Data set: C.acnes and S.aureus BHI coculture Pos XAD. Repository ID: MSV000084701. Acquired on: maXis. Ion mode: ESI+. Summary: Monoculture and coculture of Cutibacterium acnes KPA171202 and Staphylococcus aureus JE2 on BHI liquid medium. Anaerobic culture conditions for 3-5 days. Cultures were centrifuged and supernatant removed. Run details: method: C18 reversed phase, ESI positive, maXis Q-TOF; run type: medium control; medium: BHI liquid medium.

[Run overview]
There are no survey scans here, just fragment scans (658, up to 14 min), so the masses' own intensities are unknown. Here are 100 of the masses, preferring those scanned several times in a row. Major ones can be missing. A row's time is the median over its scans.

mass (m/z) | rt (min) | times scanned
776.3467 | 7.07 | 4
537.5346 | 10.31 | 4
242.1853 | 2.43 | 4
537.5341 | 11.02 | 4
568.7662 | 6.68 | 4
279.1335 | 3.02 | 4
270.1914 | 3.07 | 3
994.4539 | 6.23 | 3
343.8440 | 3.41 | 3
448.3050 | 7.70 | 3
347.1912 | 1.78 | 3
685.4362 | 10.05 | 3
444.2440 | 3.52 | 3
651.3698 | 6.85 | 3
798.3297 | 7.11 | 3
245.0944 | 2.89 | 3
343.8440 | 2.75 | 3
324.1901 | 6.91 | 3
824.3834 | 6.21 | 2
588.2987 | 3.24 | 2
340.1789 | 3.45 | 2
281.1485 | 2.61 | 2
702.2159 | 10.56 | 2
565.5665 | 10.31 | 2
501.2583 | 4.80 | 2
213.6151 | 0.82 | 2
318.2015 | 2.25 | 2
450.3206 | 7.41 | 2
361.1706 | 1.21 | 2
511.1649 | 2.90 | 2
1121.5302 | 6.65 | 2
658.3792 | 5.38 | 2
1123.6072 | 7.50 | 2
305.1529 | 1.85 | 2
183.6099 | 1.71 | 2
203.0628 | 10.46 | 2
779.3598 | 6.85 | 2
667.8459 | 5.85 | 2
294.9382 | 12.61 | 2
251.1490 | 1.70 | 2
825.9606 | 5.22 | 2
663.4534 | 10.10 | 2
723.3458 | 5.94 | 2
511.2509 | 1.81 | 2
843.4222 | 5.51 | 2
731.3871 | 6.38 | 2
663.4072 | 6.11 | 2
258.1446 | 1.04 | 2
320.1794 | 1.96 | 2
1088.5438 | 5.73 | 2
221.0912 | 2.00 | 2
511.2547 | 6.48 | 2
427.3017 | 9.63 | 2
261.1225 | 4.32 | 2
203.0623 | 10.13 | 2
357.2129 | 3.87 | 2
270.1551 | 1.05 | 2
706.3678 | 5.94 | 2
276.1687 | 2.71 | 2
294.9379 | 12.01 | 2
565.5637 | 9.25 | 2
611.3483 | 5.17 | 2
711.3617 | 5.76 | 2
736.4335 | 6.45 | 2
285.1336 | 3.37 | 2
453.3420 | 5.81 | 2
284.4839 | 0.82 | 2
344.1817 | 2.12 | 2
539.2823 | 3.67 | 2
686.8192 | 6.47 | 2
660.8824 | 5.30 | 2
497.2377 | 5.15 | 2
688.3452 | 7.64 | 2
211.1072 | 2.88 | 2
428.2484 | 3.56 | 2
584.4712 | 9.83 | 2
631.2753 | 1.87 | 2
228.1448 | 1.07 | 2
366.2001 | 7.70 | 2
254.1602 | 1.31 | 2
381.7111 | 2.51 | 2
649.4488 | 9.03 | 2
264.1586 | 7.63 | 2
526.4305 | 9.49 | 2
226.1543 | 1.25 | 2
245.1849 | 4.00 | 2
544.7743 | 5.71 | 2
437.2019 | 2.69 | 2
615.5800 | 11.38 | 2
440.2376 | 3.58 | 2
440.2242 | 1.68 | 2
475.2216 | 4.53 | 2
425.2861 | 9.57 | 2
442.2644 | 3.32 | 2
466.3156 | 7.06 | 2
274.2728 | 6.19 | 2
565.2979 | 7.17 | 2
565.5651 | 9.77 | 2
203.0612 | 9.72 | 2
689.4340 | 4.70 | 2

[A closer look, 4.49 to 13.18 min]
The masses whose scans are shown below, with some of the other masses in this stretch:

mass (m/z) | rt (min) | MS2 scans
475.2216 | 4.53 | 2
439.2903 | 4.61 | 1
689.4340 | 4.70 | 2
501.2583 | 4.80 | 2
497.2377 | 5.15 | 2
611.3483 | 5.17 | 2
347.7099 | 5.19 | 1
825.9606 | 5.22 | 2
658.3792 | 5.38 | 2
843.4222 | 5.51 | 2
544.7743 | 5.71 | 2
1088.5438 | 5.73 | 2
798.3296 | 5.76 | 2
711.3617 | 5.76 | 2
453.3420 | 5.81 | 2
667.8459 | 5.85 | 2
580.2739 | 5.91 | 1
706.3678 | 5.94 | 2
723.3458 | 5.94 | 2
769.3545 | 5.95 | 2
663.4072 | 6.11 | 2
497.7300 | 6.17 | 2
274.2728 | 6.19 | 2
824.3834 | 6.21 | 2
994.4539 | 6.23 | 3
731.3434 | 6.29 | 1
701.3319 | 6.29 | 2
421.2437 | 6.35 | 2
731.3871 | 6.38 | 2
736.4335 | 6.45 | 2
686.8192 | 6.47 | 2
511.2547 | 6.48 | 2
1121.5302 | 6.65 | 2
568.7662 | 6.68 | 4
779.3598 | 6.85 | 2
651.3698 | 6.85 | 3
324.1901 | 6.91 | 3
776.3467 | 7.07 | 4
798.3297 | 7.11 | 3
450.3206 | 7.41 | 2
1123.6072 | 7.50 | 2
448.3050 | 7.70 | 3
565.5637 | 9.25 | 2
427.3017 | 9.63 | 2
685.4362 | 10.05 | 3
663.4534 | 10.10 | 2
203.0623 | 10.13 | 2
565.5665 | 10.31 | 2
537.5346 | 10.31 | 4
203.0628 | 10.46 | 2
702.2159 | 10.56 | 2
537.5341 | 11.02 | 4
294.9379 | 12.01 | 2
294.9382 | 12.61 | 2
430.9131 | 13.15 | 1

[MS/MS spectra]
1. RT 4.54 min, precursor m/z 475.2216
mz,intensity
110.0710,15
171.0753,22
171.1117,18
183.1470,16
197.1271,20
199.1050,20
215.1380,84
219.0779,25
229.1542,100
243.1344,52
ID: Tentative composition C20H35N4O7S+.
Fragment ions: 110.0710 C5H8N3+ | 171.0753 C7H11N2O3+ | 171.1117 C8H15N2O2+ | 197.1271 C10H17N2O2+ | 215.1380 C10H19N2O3+ | 219.0779 C8H15N2O3S+ | 229.1542 C11H21N2O3+ | 243.1344 C11H19N2O4+

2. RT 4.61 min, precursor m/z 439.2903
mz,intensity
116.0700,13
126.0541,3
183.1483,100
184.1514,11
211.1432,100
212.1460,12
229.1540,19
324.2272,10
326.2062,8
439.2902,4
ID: Ion C22H39N4O5+, likely [M+H]+ of C22H38N4O5; structure open. Class: Polypeptides.
Possible structures for C22H38N4O5 [M+H]+ (probability): CC(C)CC(N)C(=O)N1CCCC1C(=O)NC(CC(C)C)C(=O)N1CCCC1C(=O)O (in silico), p=0.07 | CCC(C)C(N)C(=O)N1CCCC1C(=O)NC(CC(C)C)C(=O)N1CCCC1C(=O)O (in silico), p=0.04 | CCC(C)C(NC(=O)C1CCCN1C(=O)C(N)CC(C)C)C(=O)N1CCCC1C(=O)O (in silico), p=0.03 | other, p=0.86
Fragment ions: 116.0700 C5H10NO2+ | 183.1483 C10H19N2O+ | 211.1432 C11H19N2O2+ | 229.1540 C11H21N2O3+ | 324.2272 C17H30N3O3+ | 326.2062 C16H28N3O4+ | 439.2902 C22H39N4O5+ (precursor)

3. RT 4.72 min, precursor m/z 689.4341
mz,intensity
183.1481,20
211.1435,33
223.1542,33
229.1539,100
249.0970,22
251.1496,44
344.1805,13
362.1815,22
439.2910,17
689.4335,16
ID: Ion C34H57N8O7+, likely [M+H]+ of C34H56N8O7; structure open.
Possible structures for C34H56N8O7 [M+H]+ (probability): CC(C)CC(NC(=O)C1CCCN1C(=O)C(CC(C)C)NC(=O)C1CCCN1C(=O)C(CC(C)C)NC(=O)C(N)Cc1cnc[nH]1)C(=O)O, p=0.28 | other, p=0.72
Fragment ions: 183.1481 C10H19N2O+ | 211.1435 C11H19N2O2+ | 229.1539 C11H21N2O3+ | 362.1815 C17H24N5O4+ | 689.4335 C34H57N8O7+ (precursor)

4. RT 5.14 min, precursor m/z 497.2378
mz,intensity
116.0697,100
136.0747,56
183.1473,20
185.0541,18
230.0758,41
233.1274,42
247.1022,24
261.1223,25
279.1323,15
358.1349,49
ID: Low-mass fragments fit 116.0697 C5H10NO2+. No formula scored well. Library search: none.

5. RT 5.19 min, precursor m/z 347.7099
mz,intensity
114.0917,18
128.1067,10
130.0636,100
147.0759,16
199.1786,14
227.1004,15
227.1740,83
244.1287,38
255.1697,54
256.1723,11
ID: Low-mass fragments fit 147.0759 C5H11N2O3+, 114.0917 C6H12NO+. No formula scored well. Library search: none.

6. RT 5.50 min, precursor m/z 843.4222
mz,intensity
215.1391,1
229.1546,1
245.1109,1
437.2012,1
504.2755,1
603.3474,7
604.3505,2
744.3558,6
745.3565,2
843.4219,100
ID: Ion C38H60N8NaO12+, likely [M+Na]+ of C38H60N8O12; structure open. Another ion of the same compound would help confirm this.

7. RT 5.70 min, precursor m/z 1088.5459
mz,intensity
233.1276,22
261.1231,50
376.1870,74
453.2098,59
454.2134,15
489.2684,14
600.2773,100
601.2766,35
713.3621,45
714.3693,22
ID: Tentative composition C53H74N11O14+.
Fragment ions: 233.1276 C13H17N2O2+ | 261.1231 C14H17N2O3+

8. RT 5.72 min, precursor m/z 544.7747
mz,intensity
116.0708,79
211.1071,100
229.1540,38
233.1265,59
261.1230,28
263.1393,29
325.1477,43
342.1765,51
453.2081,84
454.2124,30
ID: Low-mass fragments fit 116.0708 C5H10NO2+. No formula scored well. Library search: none.

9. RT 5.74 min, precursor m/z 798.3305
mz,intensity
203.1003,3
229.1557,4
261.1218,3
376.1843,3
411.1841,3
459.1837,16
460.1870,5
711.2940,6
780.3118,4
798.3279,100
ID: Ion C35H49N7NaO13+, likely [M+Na]+ of C35H49N7O13; structure open. Another ion of the same compound would help confirm this.
Fragment ions: 229.1557 C14H22NaO+ | 261.1218 C14H17N2O3+ | 780.3118 C35H47N7NaO12+ (H2O lost) | 798.3279 C35H49N7NaO13+ (precursor)

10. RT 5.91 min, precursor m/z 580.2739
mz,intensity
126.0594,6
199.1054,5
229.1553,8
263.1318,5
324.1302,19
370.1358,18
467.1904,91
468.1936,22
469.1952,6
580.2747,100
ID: Ion C28H39N5NaO7+, likely [M+Na]+ of C28H39N5O7; structure open. Class: Polypeptides.
Possible structures for C28H39N5O7 [M+Na]+ (probability): CCC(C)C(NC(=O)C1CCCN1C(=O)C(Cc1ccccc1)NC(=O)C(C)NC(=O)C1CCC(=O)N1)C(=O)O (in silico), p=0.15 | CC(C)CC(NC(=O)C1CCCN1C(=O)C(Cc1ccccc1)NC(=O)C(C)NC(=O)C1CCC(=O)N1)C(=O)O (in silico), p=0.06 | other, p=0.79
Fragment ions: 199.1054 C7H16N2NaO3+ | 263.1318 C7H20N4NaO5+ | 580.2747 C28H39N5NaO7+ (precursor)

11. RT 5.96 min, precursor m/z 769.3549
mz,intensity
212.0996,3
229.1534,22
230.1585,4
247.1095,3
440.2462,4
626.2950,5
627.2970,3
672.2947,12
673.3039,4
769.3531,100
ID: Tentative composition C39H50N6NaO9+. Another ion of the same compound would help confirm this.
Fragment ions: 229.1534 C11H21N2O3+ | 672.2947 C34H43N5NaO8+ (C5H7NO lost) | 673.3039 C36H46N2NaO9+ (C3H4N4 lost) | 769.3531 C39H50N6NaO9+ (precursor)

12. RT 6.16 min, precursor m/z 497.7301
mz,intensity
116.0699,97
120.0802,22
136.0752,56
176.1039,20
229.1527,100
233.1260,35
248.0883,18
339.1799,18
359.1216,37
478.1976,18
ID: Low-mass fragments fit 120.0802 C8H10N+, 116.0699 C5H10NO2+. Possible markers: 120.0802 (phenylalanine immonium). No formula scored well. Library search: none.

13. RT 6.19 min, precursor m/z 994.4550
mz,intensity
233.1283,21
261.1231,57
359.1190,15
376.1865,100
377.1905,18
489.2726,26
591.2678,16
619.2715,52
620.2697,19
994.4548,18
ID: Tentative composition C47H64N9O15+.
Fragment ions: 233.1283 C13H17N2O2+ | 261.1231 C14H17N2O3+ | 994.4548 C47H64N9O15+ (precursor)

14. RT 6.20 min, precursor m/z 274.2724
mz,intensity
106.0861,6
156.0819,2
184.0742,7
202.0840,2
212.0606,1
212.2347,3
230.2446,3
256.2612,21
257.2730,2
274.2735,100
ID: Precursor loses H2O to 256.2612. Low-mass fragments fit 106.0861 C4H12NO2+. No formula scored well. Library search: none.

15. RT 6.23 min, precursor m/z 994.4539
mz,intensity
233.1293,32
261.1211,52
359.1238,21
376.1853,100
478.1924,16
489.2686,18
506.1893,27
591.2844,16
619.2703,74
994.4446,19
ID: Tentative composition C47H64N9O15+.

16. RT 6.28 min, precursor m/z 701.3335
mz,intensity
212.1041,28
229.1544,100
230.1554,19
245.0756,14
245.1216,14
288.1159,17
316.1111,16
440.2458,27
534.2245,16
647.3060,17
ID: No formula scored well. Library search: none.

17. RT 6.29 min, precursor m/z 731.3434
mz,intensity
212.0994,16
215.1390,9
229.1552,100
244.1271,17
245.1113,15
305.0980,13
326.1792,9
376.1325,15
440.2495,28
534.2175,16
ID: Best formula C38H44F2N8O5 as [M+H]+; not identified further.
Fragment ions: 215.1390 C10H19N2O3+

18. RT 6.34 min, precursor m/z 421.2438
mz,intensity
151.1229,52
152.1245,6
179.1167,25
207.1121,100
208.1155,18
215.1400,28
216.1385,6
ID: Ion C21H33N4O5+, likely [M+H]+ of C21H32N4O5; structure open. Class: Carboxylic acids and derivatives.
Fragment ions: 151.1229 C9H15N2+ | 179.1167 C10H15N2O+ | 207.1121 C11H15N2O2+ | 215.1400 C13H17N3+• | 216.1385 C14H18NO+

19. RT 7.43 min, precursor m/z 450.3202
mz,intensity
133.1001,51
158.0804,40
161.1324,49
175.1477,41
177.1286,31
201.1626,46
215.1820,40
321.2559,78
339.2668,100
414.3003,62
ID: [M+H]+ of glycodeoxycholic acid (C26H43NO5); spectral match. CC(CCC(=O)NCC(=O)O)C1CCC2C3CCC4CC(O)CCC4(C)C3CC(O)C12C. Compound class: Lipids and lipid-like molecules > Steroids and steroid derivatives.
Fragment ions: 133.1001 C10H13+ | 158.0804 C7H12NO3+ | 161.1324 C12H17+ | 175.1477 C13H19+ | 201.1626 C15H21+ | 321.2559 C24H33+ | 339.2668 C24H35O+ | 414.3003 C26H40NO3+ (2 H2O lost)

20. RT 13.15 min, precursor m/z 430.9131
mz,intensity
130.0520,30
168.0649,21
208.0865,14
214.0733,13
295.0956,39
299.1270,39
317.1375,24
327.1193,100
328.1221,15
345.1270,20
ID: No formula scored well. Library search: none.

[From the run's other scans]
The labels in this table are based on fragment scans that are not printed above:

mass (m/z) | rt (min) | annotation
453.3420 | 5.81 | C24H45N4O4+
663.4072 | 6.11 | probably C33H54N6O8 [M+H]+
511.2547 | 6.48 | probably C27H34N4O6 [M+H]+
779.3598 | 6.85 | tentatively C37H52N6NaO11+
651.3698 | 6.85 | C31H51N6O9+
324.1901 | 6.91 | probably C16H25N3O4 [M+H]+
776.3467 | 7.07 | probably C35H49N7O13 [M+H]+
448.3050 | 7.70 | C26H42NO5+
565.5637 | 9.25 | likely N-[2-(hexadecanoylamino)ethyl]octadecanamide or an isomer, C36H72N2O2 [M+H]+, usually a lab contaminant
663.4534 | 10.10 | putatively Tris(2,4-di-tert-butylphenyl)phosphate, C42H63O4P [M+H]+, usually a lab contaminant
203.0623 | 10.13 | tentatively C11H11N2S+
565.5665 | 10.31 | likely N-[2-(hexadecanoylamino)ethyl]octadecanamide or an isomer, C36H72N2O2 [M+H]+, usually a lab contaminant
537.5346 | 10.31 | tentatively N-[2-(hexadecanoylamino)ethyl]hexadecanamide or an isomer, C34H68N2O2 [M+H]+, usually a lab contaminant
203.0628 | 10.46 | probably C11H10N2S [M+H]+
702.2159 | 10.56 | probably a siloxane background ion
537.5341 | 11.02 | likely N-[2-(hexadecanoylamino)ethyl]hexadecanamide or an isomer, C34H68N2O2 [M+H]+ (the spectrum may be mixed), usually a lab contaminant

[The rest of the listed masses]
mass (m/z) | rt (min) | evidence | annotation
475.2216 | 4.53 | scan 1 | tentatively C20H35N4O7S+
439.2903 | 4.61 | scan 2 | probably C22H38N4O5 [M+H]+
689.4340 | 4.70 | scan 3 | probably C34H56N8O7 [M+H]+
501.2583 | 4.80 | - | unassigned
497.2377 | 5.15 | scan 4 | unassigned
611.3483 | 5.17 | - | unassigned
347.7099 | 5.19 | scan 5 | unassigned
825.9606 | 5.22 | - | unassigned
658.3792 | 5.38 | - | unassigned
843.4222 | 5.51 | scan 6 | probably C38H60N8O12 [M+Na]+
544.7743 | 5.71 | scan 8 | unassigned
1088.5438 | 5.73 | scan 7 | tentatively C53H74N11O14+
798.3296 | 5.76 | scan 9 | probably C35H49N7O13 [M+Na]+
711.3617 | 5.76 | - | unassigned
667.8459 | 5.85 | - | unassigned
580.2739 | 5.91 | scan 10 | probably C28H39N5O7 [M+Na]+
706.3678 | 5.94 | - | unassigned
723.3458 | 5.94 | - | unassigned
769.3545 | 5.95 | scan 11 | tentatively C39H50N6NaO9+
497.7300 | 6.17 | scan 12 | unassigned
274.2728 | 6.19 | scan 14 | unassigned
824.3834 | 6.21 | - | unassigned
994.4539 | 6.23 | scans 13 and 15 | tentatively C47H64N9O15+
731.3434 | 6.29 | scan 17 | probably C38H44F2N8O5 [M+H]+
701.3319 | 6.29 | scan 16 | unassigned
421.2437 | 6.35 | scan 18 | probably C21H32N4O5 [M+H]+
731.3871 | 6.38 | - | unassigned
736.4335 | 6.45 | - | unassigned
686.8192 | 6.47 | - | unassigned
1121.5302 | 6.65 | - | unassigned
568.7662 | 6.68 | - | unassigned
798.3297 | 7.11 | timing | probably [M+Na]+ of the molecule that gives 776.3467 (C35H49N7O13)
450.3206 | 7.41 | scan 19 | putatively glycodeoxycholic acid, C26H43NO5 [M+H]+
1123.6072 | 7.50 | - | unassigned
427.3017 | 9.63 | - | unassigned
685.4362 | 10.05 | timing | probably [M+Na]+ of the molecule that gives 663.4534 (putatively Tris(2,4-di-tert-butylphenyl)phosphate), usually a lab contaminant
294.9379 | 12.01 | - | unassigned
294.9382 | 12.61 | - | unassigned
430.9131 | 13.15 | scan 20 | unassigned

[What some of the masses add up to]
- At 7.07 min, 2 masses probably come from one molecule, C35H49N7O13: 776.3467 [M+H]+ and 798.3297 [M+Na]+.
- At 10.10 min, 2 masses probably come from one molecule, putatively Tris(2,4-di-tert-butylphenyl)phosphate (C42H63O4P), usually a lab contaminant: 663.4534 [M+H]+ and 685.4362 [M+Na]+.